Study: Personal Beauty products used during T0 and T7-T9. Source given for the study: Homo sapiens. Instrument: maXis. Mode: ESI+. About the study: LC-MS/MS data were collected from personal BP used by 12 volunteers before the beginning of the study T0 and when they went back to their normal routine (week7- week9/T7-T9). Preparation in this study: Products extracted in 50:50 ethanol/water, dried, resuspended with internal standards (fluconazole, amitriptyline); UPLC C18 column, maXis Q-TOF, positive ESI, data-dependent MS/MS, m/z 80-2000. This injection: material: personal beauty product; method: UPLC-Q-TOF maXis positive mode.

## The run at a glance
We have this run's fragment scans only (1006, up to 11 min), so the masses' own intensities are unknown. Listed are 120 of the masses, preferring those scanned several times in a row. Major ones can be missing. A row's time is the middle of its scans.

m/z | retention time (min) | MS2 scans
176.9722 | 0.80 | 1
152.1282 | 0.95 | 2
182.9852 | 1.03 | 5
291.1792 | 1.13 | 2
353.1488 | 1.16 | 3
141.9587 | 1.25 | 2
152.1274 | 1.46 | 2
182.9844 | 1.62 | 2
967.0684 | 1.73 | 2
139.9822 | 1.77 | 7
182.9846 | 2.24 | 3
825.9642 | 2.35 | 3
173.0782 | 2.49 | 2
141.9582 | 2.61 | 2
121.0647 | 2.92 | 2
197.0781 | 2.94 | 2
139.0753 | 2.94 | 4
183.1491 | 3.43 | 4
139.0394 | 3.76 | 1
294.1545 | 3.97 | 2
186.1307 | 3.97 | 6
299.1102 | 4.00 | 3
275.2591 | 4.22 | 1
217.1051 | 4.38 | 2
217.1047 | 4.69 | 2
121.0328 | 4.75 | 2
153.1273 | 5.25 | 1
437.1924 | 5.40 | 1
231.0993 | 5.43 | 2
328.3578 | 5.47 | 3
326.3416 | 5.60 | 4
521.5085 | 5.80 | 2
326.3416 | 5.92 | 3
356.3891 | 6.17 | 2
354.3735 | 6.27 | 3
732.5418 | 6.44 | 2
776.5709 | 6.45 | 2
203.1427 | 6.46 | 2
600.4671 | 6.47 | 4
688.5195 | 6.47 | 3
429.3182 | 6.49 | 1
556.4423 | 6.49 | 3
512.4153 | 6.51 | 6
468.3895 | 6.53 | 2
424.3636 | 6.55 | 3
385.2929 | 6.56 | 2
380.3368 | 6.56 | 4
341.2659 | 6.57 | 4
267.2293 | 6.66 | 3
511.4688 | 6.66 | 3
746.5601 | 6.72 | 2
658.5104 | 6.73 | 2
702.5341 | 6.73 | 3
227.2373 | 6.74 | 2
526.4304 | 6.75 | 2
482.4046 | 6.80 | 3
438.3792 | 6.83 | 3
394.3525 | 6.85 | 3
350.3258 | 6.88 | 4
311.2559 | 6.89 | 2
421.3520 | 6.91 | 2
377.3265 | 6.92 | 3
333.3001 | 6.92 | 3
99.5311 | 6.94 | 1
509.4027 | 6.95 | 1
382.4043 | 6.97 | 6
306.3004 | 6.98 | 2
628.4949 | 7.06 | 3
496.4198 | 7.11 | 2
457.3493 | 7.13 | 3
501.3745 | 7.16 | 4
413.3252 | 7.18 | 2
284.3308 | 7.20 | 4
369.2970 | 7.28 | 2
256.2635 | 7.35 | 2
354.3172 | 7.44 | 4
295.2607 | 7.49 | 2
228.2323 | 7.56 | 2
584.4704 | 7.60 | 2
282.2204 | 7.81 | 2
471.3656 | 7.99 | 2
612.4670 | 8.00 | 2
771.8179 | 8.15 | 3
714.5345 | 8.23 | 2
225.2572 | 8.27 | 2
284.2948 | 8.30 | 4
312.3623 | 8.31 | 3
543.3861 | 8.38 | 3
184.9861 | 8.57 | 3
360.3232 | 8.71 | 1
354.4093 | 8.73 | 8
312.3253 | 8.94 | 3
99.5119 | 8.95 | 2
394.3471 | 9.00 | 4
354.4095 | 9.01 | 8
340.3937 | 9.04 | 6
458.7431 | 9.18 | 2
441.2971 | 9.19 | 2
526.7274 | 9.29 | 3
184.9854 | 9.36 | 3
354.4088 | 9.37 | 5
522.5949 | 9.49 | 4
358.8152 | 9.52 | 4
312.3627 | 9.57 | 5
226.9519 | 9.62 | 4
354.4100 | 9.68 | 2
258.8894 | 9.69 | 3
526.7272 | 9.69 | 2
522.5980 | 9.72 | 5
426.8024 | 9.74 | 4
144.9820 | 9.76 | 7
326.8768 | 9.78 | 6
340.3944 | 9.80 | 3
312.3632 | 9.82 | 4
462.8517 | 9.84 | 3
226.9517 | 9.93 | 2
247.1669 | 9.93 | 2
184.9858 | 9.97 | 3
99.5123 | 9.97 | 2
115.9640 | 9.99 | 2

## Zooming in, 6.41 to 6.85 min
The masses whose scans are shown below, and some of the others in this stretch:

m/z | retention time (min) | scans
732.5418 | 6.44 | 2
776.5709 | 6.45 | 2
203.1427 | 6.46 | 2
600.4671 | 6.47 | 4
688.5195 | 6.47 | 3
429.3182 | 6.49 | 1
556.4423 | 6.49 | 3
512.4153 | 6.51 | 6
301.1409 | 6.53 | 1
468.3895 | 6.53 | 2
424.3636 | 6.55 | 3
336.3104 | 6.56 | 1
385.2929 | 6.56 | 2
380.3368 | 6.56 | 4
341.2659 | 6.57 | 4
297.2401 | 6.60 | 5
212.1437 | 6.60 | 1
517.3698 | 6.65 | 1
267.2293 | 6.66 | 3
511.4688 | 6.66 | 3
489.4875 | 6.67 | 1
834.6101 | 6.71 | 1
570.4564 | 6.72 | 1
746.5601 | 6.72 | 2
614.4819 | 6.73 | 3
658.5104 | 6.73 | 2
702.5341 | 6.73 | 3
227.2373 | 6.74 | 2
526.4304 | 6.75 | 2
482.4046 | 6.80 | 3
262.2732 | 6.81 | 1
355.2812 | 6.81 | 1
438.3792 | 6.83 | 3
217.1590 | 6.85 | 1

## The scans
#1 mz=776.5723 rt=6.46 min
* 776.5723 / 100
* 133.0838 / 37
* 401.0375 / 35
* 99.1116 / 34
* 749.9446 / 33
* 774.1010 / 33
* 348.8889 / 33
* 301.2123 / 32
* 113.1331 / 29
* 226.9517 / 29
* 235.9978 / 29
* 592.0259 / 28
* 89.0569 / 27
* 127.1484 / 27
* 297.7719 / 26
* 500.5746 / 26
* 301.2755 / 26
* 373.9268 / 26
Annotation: No confident formula. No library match.

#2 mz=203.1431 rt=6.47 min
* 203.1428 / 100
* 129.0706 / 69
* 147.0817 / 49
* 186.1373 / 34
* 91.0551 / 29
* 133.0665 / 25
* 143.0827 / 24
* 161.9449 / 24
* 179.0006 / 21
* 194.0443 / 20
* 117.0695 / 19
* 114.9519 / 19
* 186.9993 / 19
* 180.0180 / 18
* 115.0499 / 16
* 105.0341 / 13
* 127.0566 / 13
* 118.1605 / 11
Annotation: Likely formula C14H18O ([M+H]+, ion C14H19O+).

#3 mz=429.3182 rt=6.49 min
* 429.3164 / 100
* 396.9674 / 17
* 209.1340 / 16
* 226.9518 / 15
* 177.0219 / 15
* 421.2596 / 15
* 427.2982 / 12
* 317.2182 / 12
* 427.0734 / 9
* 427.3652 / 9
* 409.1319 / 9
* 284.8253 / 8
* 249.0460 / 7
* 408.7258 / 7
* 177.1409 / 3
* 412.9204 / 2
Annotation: Best ion formula, uncertain: C22H46NaO6+. This ion alone may not settle the call.

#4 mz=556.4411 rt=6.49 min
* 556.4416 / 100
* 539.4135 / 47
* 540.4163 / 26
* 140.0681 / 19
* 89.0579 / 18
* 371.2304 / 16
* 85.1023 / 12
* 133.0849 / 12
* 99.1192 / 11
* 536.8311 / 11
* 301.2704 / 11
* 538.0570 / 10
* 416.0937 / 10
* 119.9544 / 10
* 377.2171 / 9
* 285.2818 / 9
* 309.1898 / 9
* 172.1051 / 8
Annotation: Likely formula C28H58O9 ([M+NH4]+, ion C28H62NO9+).

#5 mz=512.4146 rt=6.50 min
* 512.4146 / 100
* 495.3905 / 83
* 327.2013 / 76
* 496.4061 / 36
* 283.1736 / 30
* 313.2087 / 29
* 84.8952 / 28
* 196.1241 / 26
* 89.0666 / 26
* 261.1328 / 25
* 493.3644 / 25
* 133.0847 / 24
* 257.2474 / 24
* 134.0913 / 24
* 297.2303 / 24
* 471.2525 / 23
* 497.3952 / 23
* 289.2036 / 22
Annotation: Best ion formula, uncertain: C26H58NO8+.

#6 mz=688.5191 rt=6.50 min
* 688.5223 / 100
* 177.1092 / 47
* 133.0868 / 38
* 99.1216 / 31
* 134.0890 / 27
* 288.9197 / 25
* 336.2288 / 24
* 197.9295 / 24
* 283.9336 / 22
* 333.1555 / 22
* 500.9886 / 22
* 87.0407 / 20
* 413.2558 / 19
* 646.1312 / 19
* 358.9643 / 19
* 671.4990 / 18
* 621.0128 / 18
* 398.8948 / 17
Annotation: Best ion formula, uncertain: C34H74NO12+. Some main peaks are unassigned, so the spectrum may be mixed.

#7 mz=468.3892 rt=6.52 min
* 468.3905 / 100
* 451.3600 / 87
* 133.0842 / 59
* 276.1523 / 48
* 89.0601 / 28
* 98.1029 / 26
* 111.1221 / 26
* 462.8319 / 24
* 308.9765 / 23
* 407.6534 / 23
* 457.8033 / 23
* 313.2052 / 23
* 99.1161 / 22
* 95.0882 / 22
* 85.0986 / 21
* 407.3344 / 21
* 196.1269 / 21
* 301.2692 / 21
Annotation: Best ion formula, uncertain: C24H54NO7+. Some main peaks are unassigned, so the spectrum may be mixed.

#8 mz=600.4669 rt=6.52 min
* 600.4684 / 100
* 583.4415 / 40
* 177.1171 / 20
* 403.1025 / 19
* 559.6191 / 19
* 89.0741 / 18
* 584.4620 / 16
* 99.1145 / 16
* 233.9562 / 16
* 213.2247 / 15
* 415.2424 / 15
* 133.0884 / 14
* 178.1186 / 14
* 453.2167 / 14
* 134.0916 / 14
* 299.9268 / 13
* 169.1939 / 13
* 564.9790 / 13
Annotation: Best ion formula, uncertain: C30H66NO10+. Some main peaks are unassigned, so the spectrum may be mixed.

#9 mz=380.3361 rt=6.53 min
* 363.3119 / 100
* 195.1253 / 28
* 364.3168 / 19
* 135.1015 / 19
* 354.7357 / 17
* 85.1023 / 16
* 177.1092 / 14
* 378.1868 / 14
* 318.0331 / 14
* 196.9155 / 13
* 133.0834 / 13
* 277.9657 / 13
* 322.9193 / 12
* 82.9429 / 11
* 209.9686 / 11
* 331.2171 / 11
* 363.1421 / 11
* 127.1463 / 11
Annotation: [M+NH4]+ of C20H42O5; a weak lead is 3,6,9,12-Tetraoxatetracosan-1-ol, CCCCCCCCCCCCOCCOCCOCCOCCO or something close to it. Some main peaks are unassigned, so the spectrum may be mixed.

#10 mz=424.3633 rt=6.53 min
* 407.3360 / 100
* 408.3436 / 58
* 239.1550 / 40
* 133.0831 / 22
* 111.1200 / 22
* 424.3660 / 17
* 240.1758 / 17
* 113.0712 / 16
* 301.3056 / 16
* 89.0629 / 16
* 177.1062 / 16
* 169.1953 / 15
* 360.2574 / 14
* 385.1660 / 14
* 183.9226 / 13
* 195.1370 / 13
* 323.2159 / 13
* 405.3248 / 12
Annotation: [M+NH4]+ of C22H46O6; a weak lead is Laureth-5, CCCCCCCCCCCCOCCOCCOCCOCCOCCO or something close to it. Some main peaks are unassigned, so the spectrum may be mixed.

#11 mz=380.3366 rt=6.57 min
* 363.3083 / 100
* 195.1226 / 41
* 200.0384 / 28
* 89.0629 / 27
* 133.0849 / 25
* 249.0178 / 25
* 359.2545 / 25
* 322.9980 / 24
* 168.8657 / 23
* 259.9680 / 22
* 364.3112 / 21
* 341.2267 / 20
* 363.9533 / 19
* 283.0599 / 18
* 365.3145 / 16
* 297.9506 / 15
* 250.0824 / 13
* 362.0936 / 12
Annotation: Likely 3,6,9,12-Tetraoxatetracosan-1-ol, CCCCCCCCCCCCOCCOCCOCCOCCO or a close isomer (C20H42O5, [M+NH4]+). Some main peaks are unassigned, so the spectrum may be mixed.

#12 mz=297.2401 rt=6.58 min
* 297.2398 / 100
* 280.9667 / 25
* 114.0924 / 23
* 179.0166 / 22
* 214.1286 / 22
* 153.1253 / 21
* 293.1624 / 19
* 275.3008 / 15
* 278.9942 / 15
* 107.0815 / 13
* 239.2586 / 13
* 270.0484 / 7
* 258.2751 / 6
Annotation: The ion is C18H33O3+. A better scan would help confirm this. Some main peaks are unassigned, so the spectrum may be mixed.

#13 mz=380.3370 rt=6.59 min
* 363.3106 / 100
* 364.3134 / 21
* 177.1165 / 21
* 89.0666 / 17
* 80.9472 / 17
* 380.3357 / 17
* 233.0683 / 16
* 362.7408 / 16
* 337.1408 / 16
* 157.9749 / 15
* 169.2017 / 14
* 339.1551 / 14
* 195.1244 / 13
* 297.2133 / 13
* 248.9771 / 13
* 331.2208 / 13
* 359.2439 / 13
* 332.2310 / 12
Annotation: Best ion formula, uncertain: C20H46NO5+. A better scan would help confirm this. Some main peaks are unassigned, so the spectrum may be mixed.

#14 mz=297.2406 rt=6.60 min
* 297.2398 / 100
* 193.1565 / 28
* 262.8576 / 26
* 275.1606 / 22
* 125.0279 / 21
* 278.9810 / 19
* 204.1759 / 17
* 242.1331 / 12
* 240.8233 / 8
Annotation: The ion is C18H33O3+. A better scan would help confirm this. Some main peaks are unassigned, so the spectrum may be mixed.

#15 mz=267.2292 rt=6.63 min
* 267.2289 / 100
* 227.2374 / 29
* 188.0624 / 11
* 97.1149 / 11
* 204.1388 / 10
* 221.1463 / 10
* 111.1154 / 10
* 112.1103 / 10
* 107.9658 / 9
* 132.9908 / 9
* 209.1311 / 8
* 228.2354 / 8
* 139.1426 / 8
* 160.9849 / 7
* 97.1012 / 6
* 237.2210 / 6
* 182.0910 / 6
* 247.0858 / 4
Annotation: No confident formula. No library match.

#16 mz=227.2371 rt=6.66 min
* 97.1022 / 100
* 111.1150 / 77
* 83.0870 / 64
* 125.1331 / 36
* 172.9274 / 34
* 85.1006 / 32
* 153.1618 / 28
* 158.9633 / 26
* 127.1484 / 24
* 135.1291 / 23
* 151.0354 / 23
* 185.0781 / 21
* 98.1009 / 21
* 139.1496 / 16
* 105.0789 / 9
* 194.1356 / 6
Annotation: No confident formula. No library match.

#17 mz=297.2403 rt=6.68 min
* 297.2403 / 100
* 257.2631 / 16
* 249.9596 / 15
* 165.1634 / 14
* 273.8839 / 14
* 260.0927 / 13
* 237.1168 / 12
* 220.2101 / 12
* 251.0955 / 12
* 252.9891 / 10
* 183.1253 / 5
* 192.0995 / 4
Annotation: The ion is C18H33O3+. A better scan would help confirm this.

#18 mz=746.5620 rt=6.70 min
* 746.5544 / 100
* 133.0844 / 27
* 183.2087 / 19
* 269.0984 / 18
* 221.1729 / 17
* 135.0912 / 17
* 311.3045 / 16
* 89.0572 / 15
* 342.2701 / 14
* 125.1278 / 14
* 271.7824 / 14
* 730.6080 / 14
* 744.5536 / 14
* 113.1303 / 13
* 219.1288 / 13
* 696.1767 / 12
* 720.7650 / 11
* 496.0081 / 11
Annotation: Best ion formula, uncertain: C37H80NO13+. Some main peaks are unassigned, so the spectrum may be mixed.

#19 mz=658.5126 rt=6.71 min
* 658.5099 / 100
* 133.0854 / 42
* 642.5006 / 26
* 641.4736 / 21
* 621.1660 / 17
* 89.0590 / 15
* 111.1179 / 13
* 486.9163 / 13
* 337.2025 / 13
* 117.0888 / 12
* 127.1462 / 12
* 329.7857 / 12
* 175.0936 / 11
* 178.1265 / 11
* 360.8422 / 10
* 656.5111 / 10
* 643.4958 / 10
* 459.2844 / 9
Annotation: Best ion formula, uncertain: C33H72NO11+.

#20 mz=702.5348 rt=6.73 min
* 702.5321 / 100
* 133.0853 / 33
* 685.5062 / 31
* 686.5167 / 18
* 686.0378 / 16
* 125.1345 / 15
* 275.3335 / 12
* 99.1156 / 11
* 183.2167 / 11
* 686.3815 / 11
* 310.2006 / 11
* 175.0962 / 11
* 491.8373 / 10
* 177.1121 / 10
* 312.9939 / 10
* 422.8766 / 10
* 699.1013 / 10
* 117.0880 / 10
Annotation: Mass differences fit NH3 to 685.5062. Ranked ion formulas (unconfirmed): C42H72NO7+, score 0.14. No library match.

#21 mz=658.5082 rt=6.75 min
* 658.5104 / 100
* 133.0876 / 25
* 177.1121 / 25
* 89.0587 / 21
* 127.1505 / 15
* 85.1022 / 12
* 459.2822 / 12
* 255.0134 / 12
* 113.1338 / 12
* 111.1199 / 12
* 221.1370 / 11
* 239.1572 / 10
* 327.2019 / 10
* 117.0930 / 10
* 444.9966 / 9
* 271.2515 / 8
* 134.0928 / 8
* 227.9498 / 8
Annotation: Best ion formula, uncertain: C33H72NO11+.

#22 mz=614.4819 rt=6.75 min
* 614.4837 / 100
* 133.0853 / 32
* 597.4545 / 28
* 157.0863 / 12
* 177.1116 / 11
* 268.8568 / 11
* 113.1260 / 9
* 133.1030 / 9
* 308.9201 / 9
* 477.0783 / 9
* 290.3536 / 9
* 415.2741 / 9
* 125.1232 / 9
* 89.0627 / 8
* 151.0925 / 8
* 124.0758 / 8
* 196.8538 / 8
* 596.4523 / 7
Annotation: Best ion formula, uncertain: C31H68NO10+.

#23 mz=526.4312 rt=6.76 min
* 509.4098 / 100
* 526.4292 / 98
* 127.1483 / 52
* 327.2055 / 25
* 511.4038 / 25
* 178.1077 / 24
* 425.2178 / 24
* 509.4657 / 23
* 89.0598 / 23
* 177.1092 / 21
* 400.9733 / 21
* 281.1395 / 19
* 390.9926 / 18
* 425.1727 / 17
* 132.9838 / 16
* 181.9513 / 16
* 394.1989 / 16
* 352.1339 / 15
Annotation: Best ion formula, uncertain: C27H60NO8+. The call may need more than this one scan. Some main peaks are unassigned, so the spectrum may be mixed.

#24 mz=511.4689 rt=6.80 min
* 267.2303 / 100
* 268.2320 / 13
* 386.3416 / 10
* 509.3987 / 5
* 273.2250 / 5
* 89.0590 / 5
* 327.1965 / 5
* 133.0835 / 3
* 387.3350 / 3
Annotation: Ranked ion formulas (unconfirmed): C32H63O4+, score 0.20. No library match.

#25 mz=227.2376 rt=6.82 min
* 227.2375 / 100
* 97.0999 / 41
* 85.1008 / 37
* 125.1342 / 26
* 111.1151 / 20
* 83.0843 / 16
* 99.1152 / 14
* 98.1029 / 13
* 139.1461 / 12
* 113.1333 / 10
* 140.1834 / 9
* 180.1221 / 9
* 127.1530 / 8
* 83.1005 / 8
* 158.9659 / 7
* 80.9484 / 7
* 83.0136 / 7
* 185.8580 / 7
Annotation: Best ion formula, uncertain: C15H31O+.

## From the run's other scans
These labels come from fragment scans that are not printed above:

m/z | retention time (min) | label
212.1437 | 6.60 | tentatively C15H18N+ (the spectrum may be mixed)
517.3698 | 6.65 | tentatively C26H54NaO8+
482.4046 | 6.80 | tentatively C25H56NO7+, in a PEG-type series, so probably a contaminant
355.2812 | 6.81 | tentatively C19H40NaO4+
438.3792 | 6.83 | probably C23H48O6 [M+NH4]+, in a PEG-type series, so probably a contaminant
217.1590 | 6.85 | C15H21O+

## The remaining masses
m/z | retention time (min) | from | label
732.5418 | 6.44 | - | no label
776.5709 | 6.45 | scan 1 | no label
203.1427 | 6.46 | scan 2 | probably C14H18O [M+H]+
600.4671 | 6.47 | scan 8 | tentatively C30H66NO10+ (the spectrum may be mixed), in a PEG-type series, so probably a contaminant
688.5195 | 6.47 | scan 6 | tentatively C34H74NO12+ (the spectrum may be mixed)
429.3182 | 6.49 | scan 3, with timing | probably [M+Na]+ of the molecule that gives 424.3636 (tentatively Laureth-5 or an isomer), usually a lab contaminant
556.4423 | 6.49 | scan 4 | probably C28H58O9 [M+NH4]+, in a PEG-type series, so probably a contaminant
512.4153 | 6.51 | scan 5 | tentatively C26H58NO8+, in a PEG-type series, so probably a contaminant
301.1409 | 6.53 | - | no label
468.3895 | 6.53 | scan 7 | tentatively C24H54NO7+ (the spectrum may be mixed), in a PEG-type series, so probably a contaminant
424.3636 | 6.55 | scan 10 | tentatively Laureth-5 or an isomer, C22H46O6 [M+NH4]+ (the spectrum may be mixed), usually a lab contaminant
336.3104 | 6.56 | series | probably a PEG-type polymer or detergent, in a series with steps of C2H4O
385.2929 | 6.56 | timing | probably [M+Na]+ of the molecule that gives 380.3368 (likely 3,6,9,12-Tetraoxatetracosan-1-ol or an isomer), usually a lab contaminant
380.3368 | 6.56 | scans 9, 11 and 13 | likely 3,6,9,12-Tetraoxatetracosan-1-ol or an isomer, C20H42O5 [M+NH4]+ (the spectrum may be mixed), usually a lab contaminant
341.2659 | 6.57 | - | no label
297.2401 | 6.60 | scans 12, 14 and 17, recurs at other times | probably C18H33O3+ (the spectrum may be mixed) (perhaps background, or a peak's tail)
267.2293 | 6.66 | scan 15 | no label
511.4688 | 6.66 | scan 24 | no label
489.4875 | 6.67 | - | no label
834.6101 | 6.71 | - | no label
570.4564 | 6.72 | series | probably a PEG-type polymer or detergent, in a series with steps of C2H4O
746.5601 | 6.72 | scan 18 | tentatively C37H80NO13+ (the spectrum may be mixed)
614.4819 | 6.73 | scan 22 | tentatively C31H68NO10+
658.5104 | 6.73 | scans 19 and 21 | tentatively C33H72NO11+
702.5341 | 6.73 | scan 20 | no label
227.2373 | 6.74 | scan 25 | tentatively C15H31O+
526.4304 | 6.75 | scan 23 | tentatively C27H60NO8+ (the spectrum may be mixed), in a PEG-type series, so probably a contaminant
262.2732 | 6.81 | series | probably a PEG-type polymer or detergent, in a series with steps of C2H4O

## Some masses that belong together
- At 6.55 min, 2 masses probably come from one molecule, tentatively Laureth-5 or an isomer (C22H46O6), usually a lab contaminant: 424.3636 [M+NH4]+ and 429.3182 [M+Na]+.
- At 6.56 min, 2 masses probably come from one molecule, likely 3,6,9,12-Tetraoxatetracosan-1-ol or an isomer (C20H42O5), usually a lab contaminant: 380.3368 [M+NH4]+ and 385.2929 [M+Na]+.